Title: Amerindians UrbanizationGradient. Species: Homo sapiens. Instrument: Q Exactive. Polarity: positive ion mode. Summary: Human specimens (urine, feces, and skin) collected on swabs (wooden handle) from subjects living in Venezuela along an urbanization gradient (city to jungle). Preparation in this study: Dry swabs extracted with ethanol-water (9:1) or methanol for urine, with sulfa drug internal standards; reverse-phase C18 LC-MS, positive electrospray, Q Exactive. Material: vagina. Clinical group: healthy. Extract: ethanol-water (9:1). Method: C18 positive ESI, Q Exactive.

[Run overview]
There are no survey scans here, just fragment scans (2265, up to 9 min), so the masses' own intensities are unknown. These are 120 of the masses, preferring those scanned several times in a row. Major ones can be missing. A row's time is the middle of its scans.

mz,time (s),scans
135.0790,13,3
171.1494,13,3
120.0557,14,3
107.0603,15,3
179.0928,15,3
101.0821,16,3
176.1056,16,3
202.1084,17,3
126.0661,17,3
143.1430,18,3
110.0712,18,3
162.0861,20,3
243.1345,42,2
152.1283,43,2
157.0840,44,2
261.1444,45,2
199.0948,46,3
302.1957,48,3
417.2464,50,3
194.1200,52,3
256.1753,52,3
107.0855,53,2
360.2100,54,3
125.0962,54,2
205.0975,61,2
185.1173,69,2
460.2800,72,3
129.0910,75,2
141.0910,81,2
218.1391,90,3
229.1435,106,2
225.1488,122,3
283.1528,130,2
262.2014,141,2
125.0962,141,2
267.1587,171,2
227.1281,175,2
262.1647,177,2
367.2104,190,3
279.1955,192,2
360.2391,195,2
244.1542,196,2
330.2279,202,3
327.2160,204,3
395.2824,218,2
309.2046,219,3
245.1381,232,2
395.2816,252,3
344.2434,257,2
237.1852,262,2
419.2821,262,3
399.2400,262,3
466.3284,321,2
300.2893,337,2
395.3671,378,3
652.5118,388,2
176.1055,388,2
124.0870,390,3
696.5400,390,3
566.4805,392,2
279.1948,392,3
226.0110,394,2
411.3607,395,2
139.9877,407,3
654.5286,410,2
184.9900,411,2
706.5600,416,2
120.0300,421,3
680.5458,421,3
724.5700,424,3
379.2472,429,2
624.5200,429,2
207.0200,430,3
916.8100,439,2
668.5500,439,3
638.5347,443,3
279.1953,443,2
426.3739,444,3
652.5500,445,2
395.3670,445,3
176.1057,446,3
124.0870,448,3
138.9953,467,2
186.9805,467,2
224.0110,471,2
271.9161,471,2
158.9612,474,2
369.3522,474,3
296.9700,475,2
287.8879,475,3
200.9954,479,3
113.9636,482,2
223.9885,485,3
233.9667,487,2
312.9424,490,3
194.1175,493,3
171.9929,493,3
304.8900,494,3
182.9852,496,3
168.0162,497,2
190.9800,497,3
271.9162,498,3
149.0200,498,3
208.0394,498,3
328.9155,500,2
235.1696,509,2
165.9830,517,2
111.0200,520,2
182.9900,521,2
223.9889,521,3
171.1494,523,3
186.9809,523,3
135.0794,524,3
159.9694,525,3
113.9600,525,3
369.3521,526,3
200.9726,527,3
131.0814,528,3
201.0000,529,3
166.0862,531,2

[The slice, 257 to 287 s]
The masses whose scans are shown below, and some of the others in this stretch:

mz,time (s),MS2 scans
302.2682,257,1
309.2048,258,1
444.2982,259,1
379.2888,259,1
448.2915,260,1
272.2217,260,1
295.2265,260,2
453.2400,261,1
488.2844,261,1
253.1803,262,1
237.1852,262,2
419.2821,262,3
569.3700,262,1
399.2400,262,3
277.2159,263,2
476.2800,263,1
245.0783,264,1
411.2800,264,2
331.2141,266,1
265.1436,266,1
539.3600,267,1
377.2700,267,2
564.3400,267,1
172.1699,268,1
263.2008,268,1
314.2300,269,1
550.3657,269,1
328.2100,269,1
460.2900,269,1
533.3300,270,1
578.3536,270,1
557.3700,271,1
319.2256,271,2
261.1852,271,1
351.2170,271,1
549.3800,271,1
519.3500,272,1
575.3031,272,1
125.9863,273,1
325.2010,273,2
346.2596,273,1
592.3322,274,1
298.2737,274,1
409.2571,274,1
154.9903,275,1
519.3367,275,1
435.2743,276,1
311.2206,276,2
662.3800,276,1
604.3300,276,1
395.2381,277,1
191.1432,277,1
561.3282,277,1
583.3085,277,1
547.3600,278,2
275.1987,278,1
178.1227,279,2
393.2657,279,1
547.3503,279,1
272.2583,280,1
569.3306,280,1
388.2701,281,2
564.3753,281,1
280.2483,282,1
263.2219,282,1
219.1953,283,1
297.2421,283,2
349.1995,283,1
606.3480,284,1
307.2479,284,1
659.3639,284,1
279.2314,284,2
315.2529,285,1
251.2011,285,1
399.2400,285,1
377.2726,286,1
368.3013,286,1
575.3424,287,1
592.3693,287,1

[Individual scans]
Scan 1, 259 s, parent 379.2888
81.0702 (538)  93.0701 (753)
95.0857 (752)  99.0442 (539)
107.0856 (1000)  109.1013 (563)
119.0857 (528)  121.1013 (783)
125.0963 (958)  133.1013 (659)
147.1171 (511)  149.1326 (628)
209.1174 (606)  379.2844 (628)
Fragments with one fitting formula: 149.1326 C11H17+, 147.1171 C11H15+, 119.0857 C9H11+, 109.1013 C8H13+, 107.0856 C8H11+, 99.0442 C5H7O2+, 95.0857 C7H11+, 93.0701 C7H9+, 81.0702 C6H9+. Formula candidates: C20H43O4S+ 0.31. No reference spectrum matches.

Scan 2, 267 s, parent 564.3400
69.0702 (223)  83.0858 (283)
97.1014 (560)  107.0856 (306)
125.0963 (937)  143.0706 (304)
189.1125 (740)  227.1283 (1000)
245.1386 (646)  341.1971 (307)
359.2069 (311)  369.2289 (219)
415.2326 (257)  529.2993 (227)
Ion formula probably C27H50NO11+.
Assigned peaks: 69.0702 = C5H9+; 83.0858 = C6H11+; 97.1014 = C7H13+; 107.0856 = C8H11+; 143.0706 = C7H11O3+; 189.1125 = C9H17O4+; 227.1283 = C12H19O4+; 245.1386 = C12H21O5+; 341.1971 = C18H29O6+; 359.2069 = C18H31O7+; 369.2289 = C20H33O6+; 415.2326 = C21H35O8+; 529.2993 = C27H45O10+

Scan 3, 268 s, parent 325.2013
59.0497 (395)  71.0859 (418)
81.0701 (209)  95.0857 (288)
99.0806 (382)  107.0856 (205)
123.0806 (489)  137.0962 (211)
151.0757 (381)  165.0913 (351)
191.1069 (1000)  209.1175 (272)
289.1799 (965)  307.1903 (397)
Composition C18H29O5+; not identified further.
Assigned peaks: 59.0497 = C3H7O+; 71.0859 = C5H11+; 81.0701 = C6H9+; 95.0857 = C7H11+; 99.0806 = C6H11O+; 107.0856 = C8H11+; 137.0962 = C9H13O+; 151.0757 = C9H11O2+; 165.0913 = C10H13O2+; 191.1069 = C12H15O2+; 209.1175 = C12H17O3+; 289.1799 = C18H25O3+; 307.1903 = C18H27O4+

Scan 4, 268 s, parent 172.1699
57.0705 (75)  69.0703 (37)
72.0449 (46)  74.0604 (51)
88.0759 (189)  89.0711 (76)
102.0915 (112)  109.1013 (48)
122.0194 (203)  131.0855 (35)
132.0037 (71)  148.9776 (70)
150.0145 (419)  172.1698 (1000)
Composition C10H22NO+; not identified further.

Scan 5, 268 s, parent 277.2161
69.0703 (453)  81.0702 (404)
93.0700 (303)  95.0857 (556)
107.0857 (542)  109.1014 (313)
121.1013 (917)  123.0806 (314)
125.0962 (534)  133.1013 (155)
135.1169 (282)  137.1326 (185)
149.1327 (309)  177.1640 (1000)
Composition C18H29O2+; not identified further. Likely class: Prenol lipids.
Assigned peaks: 69.0703 = C5H9+; 81.0702 = C6H9+; 93.0700 = C7H9+; 95.0857 = C7H11+; 107.0857 = C8H11+; 109.1014 = C8H13+; 135.1169 = C10H15+; 137.1326 = C10H17+; 149.1327 = C11H17+; 177.1640 = C13H21+

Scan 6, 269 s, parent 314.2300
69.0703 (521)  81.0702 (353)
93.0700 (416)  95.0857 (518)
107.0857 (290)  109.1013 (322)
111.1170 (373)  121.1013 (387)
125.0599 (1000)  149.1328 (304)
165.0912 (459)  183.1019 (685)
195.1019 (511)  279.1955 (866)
Ion formula probably C17H32NO4+.
Assigned peaks: 69.0703 = C5H9+; 81.0702 = C6H9+; 93.0700 = C7H9+; 95.0857 = C7H11+; 107.0857 = C8H11+; 109.1013 = C8H13+; 111.1170 = C8H15+; 125.0599 = C7H9O2+; 149.1328 = C11H17+; 165.0912 = C10H13O2+; 183.1019 = C10H15O3+; 279.1955 = C17H27O3+

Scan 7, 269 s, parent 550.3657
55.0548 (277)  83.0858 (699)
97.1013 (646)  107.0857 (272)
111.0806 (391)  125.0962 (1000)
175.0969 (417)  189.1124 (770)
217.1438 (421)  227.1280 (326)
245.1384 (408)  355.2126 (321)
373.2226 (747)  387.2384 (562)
Fragments with one fitting formula: 111.0806 C7H11O+, 107.0857 C8H11+, 97.1013 C7H13+, 83.0858 C6H11+, 55.0548 C4H7+. No confident formula. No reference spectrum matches.

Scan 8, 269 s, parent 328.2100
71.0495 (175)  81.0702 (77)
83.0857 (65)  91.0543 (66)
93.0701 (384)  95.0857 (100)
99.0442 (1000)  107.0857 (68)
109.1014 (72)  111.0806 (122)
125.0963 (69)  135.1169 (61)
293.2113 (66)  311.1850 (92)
Ion formula probably C17H30NO5+. This scan alone may not settle the call.
Assigned peaks: 71.0495 = C4H7O+; 81.0702 = C6H9+; 83.0857 = C6H11+; 91.0543 = C7H7+; 93.0701 = C7H9+; 95.0857 = C7H11+; 99.0442 = C5H7O2+; 107.0857 = C8H11+; 109.1014 = C8H13+; 111.0806 = C7H11O+; 135.1169 = C10H15+; 311.1850 = C17H27O5+

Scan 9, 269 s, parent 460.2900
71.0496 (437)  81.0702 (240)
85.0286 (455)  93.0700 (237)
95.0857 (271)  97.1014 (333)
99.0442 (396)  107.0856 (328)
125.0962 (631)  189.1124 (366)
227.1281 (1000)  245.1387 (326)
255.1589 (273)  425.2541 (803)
Ion formula probably C23H42NO8+.
Assigned peaks: 71.0496 = C4H7O+; 81.0702 = C6H9+; 85.0286 = C4H5O2+; 93.0700 = C7H9+; 95.0857 = C7H11+; 97.1014 = C7H13+; 99.0442 = C5H7O2+; 107.0856 = C8H11+; 189.1124 = C9H17O4+; 227.1281 = C12H19O4+; 245.1387 = C12H21O5+; 255.1589 = C14H23O4+; 425.2541 = C23H37O7+

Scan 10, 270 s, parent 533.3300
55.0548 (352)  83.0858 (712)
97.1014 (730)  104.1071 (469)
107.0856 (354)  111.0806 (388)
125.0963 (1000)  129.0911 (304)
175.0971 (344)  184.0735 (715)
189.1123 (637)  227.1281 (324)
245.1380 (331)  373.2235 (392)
Fragments with one fitting formula: 111.0806 C7H11O+, 107.0856 C8H11+, 104.1071 C5H14NO+, 97.1014 C7H13+, 83.0858 C6H11+, 55.0548 C4H7+. Possible markers: 104.1071 (choline). No confident formula. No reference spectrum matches.

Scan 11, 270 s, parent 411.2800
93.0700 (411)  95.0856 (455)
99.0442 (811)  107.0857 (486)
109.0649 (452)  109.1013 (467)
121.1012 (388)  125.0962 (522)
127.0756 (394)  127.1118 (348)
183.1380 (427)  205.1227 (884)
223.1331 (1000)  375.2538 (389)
Fragments with one fitting formula: 127.0756 C7H11O2+, 109.1013 C8H13+, 109.0649 C7H9O+, 107.0857 C8H11+, 99.0442 C5H7O2+, 95.0856 C7H11+, 93.0700 C7H9+. No confident formula. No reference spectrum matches.

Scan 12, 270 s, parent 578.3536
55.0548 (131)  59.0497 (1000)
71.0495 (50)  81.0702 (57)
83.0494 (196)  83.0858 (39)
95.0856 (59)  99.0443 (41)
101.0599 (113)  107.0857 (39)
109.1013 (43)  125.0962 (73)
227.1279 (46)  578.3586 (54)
Ion formula probably C28H52NO11+.
Assigned peaks: 55.0548 = C4H7+; 59.0497 = C3H7O+; 71.0495 = C4H7O+; 81.0702 = C6H9+; 83.0494 = C5H7O+; 95.0856 = C7H11+; 99.0443 = C5H7O2+; 101.0599 = C5H9O2+; 109.1013 = C8H13+; 227.1279 = C12H19O4+; 578.3586 = precursor

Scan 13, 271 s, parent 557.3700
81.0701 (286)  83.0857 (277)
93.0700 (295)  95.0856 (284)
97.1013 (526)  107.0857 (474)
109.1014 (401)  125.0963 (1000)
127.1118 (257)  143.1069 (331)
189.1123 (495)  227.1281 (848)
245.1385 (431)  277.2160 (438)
Formula candidates: C30H53O9+ 0.72; C31H49N4O5+ 0.15. Top candidate: [M+H]+ of C30H52O9. If C30H53O9+: peaks explained: 277.2160 C18H29O2+, 245.1385 C12H21O5+, 227.1281 C12H19O4+, 189.1123 C9H17O4+, 143.1069 C8H15O2+, 127.1118 C8H15O+, 109.1014 C8H13+, 107.0857 C8H11+, 97.1013 C7H13+, 95.0856 C7H11+, 93.0700 C7H9+, 83.0857 C6H11+, 81.0701 C6H9+. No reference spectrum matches.

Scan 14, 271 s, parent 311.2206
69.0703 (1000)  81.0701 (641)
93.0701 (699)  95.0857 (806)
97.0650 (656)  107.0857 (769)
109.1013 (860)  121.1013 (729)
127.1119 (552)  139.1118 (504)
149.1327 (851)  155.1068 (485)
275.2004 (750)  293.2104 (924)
Composition C18H31O4+; not identified further.
Assigned peaks: 69.0703 = C5H9+; 81.0701 = C6H9+; 93.0701 = C7H9+; 95.0857 = C7H11+; 97.0650 = C6H9O+; 107.0857 = C8H11+; 109.1013 = C8H13+; 127.1119 = C8H15O+; 139.1118 = C9H15O+; 149.1327 = C11H17+; 155.1068 = C9H15O2+; 275.2004 = C18H27O2+; 293.2104 = C18H29O3+

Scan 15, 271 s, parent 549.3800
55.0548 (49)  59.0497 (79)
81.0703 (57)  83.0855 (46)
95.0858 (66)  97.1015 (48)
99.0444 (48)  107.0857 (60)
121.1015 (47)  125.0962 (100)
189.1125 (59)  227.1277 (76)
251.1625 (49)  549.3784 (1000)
Ion formula probably C32H53O7+. Another ion of the same compound would help confirm this.
Assigned peaks: 55.0548 = C4H7+; 59.0497 = C3H7O+; 81.0703 = C6H9+; 83.0855 = C6H11+; 95.0858 = C7H11+; 97.1015 = C7H13+; 99.0444 = C5H7O2+; 107.0857 = C8H11+; 189.1125 = C9H17O4+; 227.1277 = C12H19O4+; 549.3784 = precursor

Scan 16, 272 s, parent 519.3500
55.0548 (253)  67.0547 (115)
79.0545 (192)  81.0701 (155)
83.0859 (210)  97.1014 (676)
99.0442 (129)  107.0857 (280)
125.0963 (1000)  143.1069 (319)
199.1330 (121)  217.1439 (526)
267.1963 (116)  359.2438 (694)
Ion formula probably C27H51O9+.
Assigned peaks: 55.0548 = C4H7+; 67.0547 = C5H7+; 79.0545 = C6H7+; 81.0701 = C6H9+; 83.0859 = C6H11+; 97.1014 = C7H13+; 99.0442 = C5H7O2+; 107.0857 = C8H11+; 143.1069 = C8H15O2+; 199.1330 = C11H19O3+; 217.1439 = C11H21O4+; 267.1963 = C16H27O3+; 359.2438 = C19H35O6+

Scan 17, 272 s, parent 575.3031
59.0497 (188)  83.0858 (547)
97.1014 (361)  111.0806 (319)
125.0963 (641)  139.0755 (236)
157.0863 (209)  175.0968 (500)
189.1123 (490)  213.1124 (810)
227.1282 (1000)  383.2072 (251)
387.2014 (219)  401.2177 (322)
Ion formula probably C28H47O12+.
Assigned peaks: 59.0497 = C3H7O+; 83.0858 = C6H11+; 97.1014 = C7H13+; 111.0806 = C7H11O+; 139.0755 = C8H11O2+; 157.0863 = C8H13O3+; 175.0968 = C8H15O4+; 189.1123 = C9H17O4+; 213.1124 = C11H17O4+; 227.1282 = C12H19O4+; 383.2072 = C20H31O7+; 387.2014 = C19H31O8+; 401.2177 = C20H33O8+

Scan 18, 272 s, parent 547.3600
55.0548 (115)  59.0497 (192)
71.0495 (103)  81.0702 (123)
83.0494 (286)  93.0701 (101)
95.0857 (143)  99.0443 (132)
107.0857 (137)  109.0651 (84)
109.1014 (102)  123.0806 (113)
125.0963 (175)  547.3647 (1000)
Fragments with one fitting formula: 109.1014 C8H13+, 109.0651 C7H9O+, 107.0857 C8H11+, 99.0443 C5H7O2+, 95.0857 C7H11+, 93.0701 C7H9+, 83.0494 C5H7O+, 81.0702 C6H9+, 71.0495 C4H7O+, 59.0497 C3H7O+, 55.0548 C4H7+. Formula candidates: C27H51N2O9+ 0.25. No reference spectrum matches. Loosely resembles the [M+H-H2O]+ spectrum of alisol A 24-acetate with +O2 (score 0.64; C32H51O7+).

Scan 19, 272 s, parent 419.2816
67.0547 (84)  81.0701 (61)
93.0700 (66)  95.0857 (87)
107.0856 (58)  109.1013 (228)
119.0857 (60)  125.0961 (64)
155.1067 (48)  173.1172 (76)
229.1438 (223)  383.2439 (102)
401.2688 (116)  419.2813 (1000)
Ion formula probably C25H39O5+. This scan alone may not settle the call.
Assigned peaks: 67.0547 = C5H7+; 81.0701 = C6H9+; 93.0700 = C7H9+; 95.0857 = C7H11+; 107.0856 = C8H11+; 109.1013 = C8H13+; 119.0857 = C9H11+; 155.1067 = C9H15O2+; 173.1172 = C9H17O3+; 229.1438 = C12H21O4+; 401.2688 = C25H37O4+; 419.2813 = precursor

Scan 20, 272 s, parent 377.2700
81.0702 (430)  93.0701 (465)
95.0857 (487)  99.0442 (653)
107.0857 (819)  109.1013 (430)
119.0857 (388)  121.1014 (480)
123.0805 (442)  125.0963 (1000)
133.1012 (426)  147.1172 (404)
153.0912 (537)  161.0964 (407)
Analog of 5-(1,2,4a,5-tetramethyl-7-oxo-3,4,8,8a-tetrahydro-2H-naphthalen-1-yl)-3-methylpentanoic acid (CC1=CC(=O)CC2C1(C)CCC(C)C2(C)CCC(C)CC(=O)O); mass difference +56.0262, +C3H4O. (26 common, 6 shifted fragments) That gives C23H36O4 ([M+H]+). The scaffold is a hypothesis.
Assigned peaks: 81.0702 = C6H9+; 93.0701 = C7H9+; 95.0857 = C7H11+; 99.0442 = C5H7O2+; 107.0857 = C8H11+; 109.1013 = C8H13+; 119.0857 = C9H11+; 147.1172 = C11H15+; 153.0912 = C9H13O2+; 161.0964 = C11H13O+

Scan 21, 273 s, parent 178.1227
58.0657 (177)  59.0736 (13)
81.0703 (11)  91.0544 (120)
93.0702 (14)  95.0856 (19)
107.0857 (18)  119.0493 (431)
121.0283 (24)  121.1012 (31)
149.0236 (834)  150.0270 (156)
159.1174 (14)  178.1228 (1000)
Likely formula C11H16NO ([M]+, ion C11H16NO+).

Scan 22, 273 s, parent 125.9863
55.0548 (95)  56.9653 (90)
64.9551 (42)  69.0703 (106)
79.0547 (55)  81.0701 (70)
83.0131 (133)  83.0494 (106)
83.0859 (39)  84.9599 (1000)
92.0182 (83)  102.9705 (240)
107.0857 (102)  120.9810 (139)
Likely calcium adduct ion: CaC3H4NO2+.

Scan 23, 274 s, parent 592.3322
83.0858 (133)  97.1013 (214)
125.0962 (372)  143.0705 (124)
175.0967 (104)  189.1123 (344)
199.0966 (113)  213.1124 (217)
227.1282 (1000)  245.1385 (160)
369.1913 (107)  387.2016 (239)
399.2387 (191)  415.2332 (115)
Ion formula probably C28H50NO12+.
Assigned peaks: 83.0858 = C6H11+; 97.1013 = C7H13+; 143.0705 = C7H11O3+; 175.0967 = C8H15O4+; 189.1123 = C9H17O4+; 199.0966 = C10H15O4+; 213.1124 = C11H17O4+; 227.1282 = C12H19O4+; 245.1385 = C12H21O5+; 369.1913 = C19H29O7+; 387.2016 = C19H31O8+; 399.2387 = C21H35O7+; 415.2332 = C21H35O8+

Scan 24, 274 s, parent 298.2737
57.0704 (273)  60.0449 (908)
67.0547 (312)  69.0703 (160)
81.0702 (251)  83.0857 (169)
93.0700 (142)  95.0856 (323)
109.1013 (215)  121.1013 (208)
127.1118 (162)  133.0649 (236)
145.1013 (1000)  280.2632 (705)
Composition C18H36NO2+; not identified further.
Assigned peaks: 57.0704 = C4H9+; 60.0449 = C2H6NO+; 67.0547 = C5H7+; 69.0703 = C5H9+; 81.0702 = C6H9+; 83.0857 = C6H11+; 93.0700 = C7H9+; 95.0856 = C7H11+; 109.1013 = C8H13+; 127.1118 = C8H15O+; 145.1013 = C11H13+; 280.2632 = C18H34NO+

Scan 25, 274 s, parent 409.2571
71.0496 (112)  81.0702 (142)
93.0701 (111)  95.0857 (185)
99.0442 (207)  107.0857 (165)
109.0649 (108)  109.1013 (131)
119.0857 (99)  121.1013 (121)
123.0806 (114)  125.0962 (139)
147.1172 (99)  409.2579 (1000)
Ion formula probably C21H38NaO6+. Another ion of the same compound would help confirm this.
Assigned peaks: 71.0496 = C4H7O+; 81.0702 = C6H9+; 93.0701 = C7H9+; 95.0857 = C7H11+; 99.0442 = C5H7O2+; 107.0857 = C8H11+; 109.0649 = C7H9O+; 109.1013 = C8H13+; 119.0857 = C9H11+; 147.1172 = C11H15+; 409.2579 = precursor

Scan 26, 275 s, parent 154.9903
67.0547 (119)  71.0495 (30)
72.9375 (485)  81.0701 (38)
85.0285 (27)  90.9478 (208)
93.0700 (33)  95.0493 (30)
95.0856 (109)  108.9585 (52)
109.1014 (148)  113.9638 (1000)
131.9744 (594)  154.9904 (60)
Reads as inorganic or metal-containing ion.

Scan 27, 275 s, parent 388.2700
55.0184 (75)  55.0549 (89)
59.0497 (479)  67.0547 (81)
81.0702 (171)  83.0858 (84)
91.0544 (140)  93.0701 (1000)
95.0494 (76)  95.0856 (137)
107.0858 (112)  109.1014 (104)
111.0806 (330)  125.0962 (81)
Likely formula C20H34O6 ([M+NH4]+, ion C20H38NO6+).
Assigned peaks: 55.0184 = C3H3O+; 55.0549 = C4H7+; 59.0497 = C3H7O+; 67.0547 = C5H7+; 81.0702 = C6H9+; 83.0858 = C6H11+; 91.0544 = C7H7+; 93.0701 = C7H9+; 95.0494 = C6H7O+; 95.0856 = C7H11+; 107.0858 = C8H11+; 109.1014 = C8H13+; 111.0806 = C7H11O+

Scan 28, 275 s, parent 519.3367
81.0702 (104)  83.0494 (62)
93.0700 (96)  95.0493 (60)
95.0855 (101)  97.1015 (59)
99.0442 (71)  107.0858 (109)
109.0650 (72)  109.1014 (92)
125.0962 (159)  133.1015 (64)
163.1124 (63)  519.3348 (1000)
Fragments with one fitting formula: 163.1124 C11H15O+, 109.1014 C8H13+, 109.0650 C7H9O+, 107.0858 C8H11+, 99.0442 C5H7O2+, 97.1015 C7H13+, 95.0855 C7H11+, 95.0493 C6H7O+, 93.0700 C7H9+, 83.0494 C5H7O+, 81.0702 C6H9+. No confident formula. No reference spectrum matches.

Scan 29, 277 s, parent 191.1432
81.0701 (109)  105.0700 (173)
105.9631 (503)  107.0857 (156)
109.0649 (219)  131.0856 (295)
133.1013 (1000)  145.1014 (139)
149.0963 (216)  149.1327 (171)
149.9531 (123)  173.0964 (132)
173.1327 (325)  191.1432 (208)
Composition C13H19O+; not identified further.
Assigned peaks: 81.0701 = C6H9+; 105.0700 = C8H9+; 107.0857 = C8H11+; 109.0649 = C7H9O+; 131.0856 = C10H11+; 145.1014 = C11H13+; 149.0963 = C10H13O+; 149.1327 = C11H17+; 173.1327 = C13H17+; 191.1432 = precursor

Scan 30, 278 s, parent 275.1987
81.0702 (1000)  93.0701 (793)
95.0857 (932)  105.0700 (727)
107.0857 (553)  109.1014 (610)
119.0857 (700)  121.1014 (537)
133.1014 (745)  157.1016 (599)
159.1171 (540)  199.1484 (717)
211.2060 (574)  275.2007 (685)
Composition C18H27O2+; not identified further.
Assigned peaks: 81.0702 = C6H9+; 93.0701 = C7H9+; 95.0857 = C7H11+; 105.0700 = C8H9+; 107.0857 = C8H11+; 109.1014 = C8H13+; 119.0857 = C9H11+; 157.1016 = C12H13+; 159.1171 = C12H15+; 199.1484 = C15H19+; 275.2007 = precursor

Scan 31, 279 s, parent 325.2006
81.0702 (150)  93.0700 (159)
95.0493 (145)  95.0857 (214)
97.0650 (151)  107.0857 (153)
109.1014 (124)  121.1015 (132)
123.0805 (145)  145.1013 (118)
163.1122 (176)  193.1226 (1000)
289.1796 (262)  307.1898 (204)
Composition C18H29O5+; not identified further.
Assigned peaks: 81.0702 = C6H9+; 93.0700 = C7H9+; 95.0493 = C6H7O+; 95.0857 = C7H11+; 97.0650 = C6H9O+; 107.0857 = C8H11+; 109.1014 = C8H13+; 145.1013 = C11H13+; 163.1122 = C11H15O+; 193.1226 = C12H17O2+; 289.1796 = C18H25O3+; 307.1898 = C18H27O4+

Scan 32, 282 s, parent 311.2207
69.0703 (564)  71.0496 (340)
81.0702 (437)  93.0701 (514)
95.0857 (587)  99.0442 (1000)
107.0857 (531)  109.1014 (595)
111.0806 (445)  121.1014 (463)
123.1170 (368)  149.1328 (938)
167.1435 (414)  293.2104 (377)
Ion formula probably C18H31O4+.
Assigned peaks: 69.0703 = C5H9+; 71.0496 = C4H7O+; 81.0702 = C6H9+; 93.0701 = C7H9+; 95.0857 = C7H11+; 99.0442 = C5H7O2+; 107.0857 = C8H11+; 109.1014 = C8H13+; 111.0806 = C7H11O+; 123.1170 = C9H15+; 149.1328 = C11H17+; 167.1435 = C11H19O+; 293.2104 = C18H29O3+

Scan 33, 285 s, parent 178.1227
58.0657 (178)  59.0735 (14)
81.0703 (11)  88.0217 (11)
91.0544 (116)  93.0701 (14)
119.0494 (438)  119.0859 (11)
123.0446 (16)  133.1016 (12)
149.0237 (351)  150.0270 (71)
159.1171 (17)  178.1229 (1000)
Likely formula C11H16NO ([M]+, ion C11H16NO+).
Assigned peaks: 58.0657 = C3H8N+; 91.0544 = C7H7+; 119.0494 = C8H7O+; 178.1229 = precursor

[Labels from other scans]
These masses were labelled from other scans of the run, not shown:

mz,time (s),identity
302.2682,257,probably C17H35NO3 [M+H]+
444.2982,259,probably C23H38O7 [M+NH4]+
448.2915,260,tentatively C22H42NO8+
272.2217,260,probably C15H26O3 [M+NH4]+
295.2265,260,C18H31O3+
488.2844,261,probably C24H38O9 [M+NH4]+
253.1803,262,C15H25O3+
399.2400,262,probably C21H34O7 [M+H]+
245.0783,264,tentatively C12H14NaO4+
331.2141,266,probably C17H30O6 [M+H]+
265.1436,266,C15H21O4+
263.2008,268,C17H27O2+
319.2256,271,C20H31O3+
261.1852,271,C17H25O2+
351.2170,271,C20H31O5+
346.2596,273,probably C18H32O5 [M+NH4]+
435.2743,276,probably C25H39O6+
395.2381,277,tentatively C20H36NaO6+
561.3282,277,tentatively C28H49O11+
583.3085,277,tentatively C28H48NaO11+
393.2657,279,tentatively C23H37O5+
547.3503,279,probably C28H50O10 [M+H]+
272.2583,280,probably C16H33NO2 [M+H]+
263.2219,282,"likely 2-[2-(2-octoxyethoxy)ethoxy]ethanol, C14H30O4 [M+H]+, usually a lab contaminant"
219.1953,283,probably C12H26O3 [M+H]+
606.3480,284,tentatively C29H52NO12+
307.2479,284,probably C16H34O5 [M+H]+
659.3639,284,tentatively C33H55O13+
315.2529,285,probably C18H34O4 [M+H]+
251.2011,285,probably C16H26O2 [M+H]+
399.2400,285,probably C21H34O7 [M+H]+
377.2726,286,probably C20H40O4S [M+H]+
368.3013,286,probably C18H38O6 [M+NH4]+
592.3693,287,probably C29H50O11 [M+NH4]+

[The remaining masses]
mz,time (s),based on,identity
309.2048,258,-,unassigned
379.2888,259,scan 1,unassigned
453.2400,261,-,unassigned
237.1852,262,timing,probably [M+H-H2O]+ of the molecule that gives 272.2217 (C15H26O3)
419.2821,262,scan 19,tentatively C25H39O5+
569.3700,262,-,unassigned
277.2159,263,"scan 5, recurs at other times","C18H29O2+ (perhaps background, or a peak's tail)"
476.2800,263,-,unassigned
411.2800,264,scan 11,unassigned
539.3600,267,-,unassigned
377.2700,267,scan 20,probably C23H36O4 [M+H]+
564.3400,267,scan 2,tentatively C27H50NO11+
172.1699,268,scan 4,probably C10H22NO+
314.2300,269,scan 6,tentatively C17H32NO4+
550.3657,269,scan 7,unassigned
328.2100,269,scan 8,tentatively C17H30NO5+
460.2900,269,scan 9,tentatively C23H42NO8+
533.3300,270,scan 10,unassigned
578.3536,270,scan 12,tentatively C28H52NO11+
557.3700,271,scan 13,unassigned
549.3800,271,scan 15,tentatively C32H53O7+
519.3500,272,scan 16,tentatively C27H51O9+
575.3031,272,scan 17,tentatively C28H47O12+
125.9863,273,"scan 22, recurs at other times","probably a calcium adduct ion (perhaps background, or a peak's tail)"
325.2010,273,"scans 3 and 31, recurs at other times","C18H29O5+ (perhaps background, or a peak's tail)"
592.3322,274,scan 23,tentatively C28H50NO12+
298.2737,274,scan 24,C18H36NO2+
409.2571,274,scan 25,tentatively C21H38NaO6+
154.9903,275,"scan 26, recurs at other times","probably an inorganic or metal-containing ion (perhaps background, or a peak's tail)"
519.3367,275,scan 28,unassigned
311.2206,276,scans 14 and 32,C18H31O4+
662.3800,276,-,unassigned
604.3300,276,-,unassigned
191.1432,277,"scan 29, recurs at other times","C13H19O+ (perhaps background, or a peak's tail)"
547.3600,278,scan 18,unassigned
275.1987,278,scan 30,C18H27O2+
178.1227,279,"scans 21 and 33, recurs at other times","probably C11H16NO [M]+ (perhaps background, or a peak's tail)"
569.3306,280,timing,probably [M+Na]+ of the molecule that gives 547.3503 (C28H50O10)
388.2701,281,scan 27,probably C20H34O6 [M+NH4]+
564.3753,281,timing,probably [M+NH4]+ of the molecule that gives 547.3503 (C28H50O10)
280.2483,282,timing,"probably [M+NH4]+ of the molecule that gives 263.2219 (likely 2-[2-(2-octoxyethoxy)ethoxy]ethanol), usually a lab contaminant"
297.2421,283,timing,probably [M+H-H2O]+ of the molecule that gives 315.2529 (C18H34O4)
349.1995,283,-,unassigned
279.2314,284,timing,probably [M+H-2H2O]+ of the molecule that gives 315.2529 (C18H34O4)
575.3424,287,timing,probably [M+H]+ of the molecule that gives 592.3693 (C29H50O11)

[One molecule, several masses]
- At 260 s, 2 masses probably come from one molecule, C15H26O3: 272.2217 [M+NH4]+ and 237.1852 [M+H-H2O]+.
- At 279 s, 3 masses probably come from one molecule, C28H50O10: 547.3503 [M+H]+, 569.3306 [M+Na]+ and 564.3753 [M+NH4]+.
- At 282 s, 2 masses probably come from one molecule, likely 2-[2-(2-octoxyethoxy)ethoxy]ethanol (C14H30O4), usually a lab contaminant: 263.2219 [M+H]+ and 280.2483 [M+NH4]+.
- At 285 s, 3 masses probably come from one molecule, C18H34O4: 315.2529 [M+H]+, 297.2421 [M+H-H2O]+ and 279.2314 [M+H-2H2O]+.
- At 287 s, 2 masses probably come from one molecule, C29H50O11: 592.3693 [M+NH4]+ and 575.3424 [M+H]+.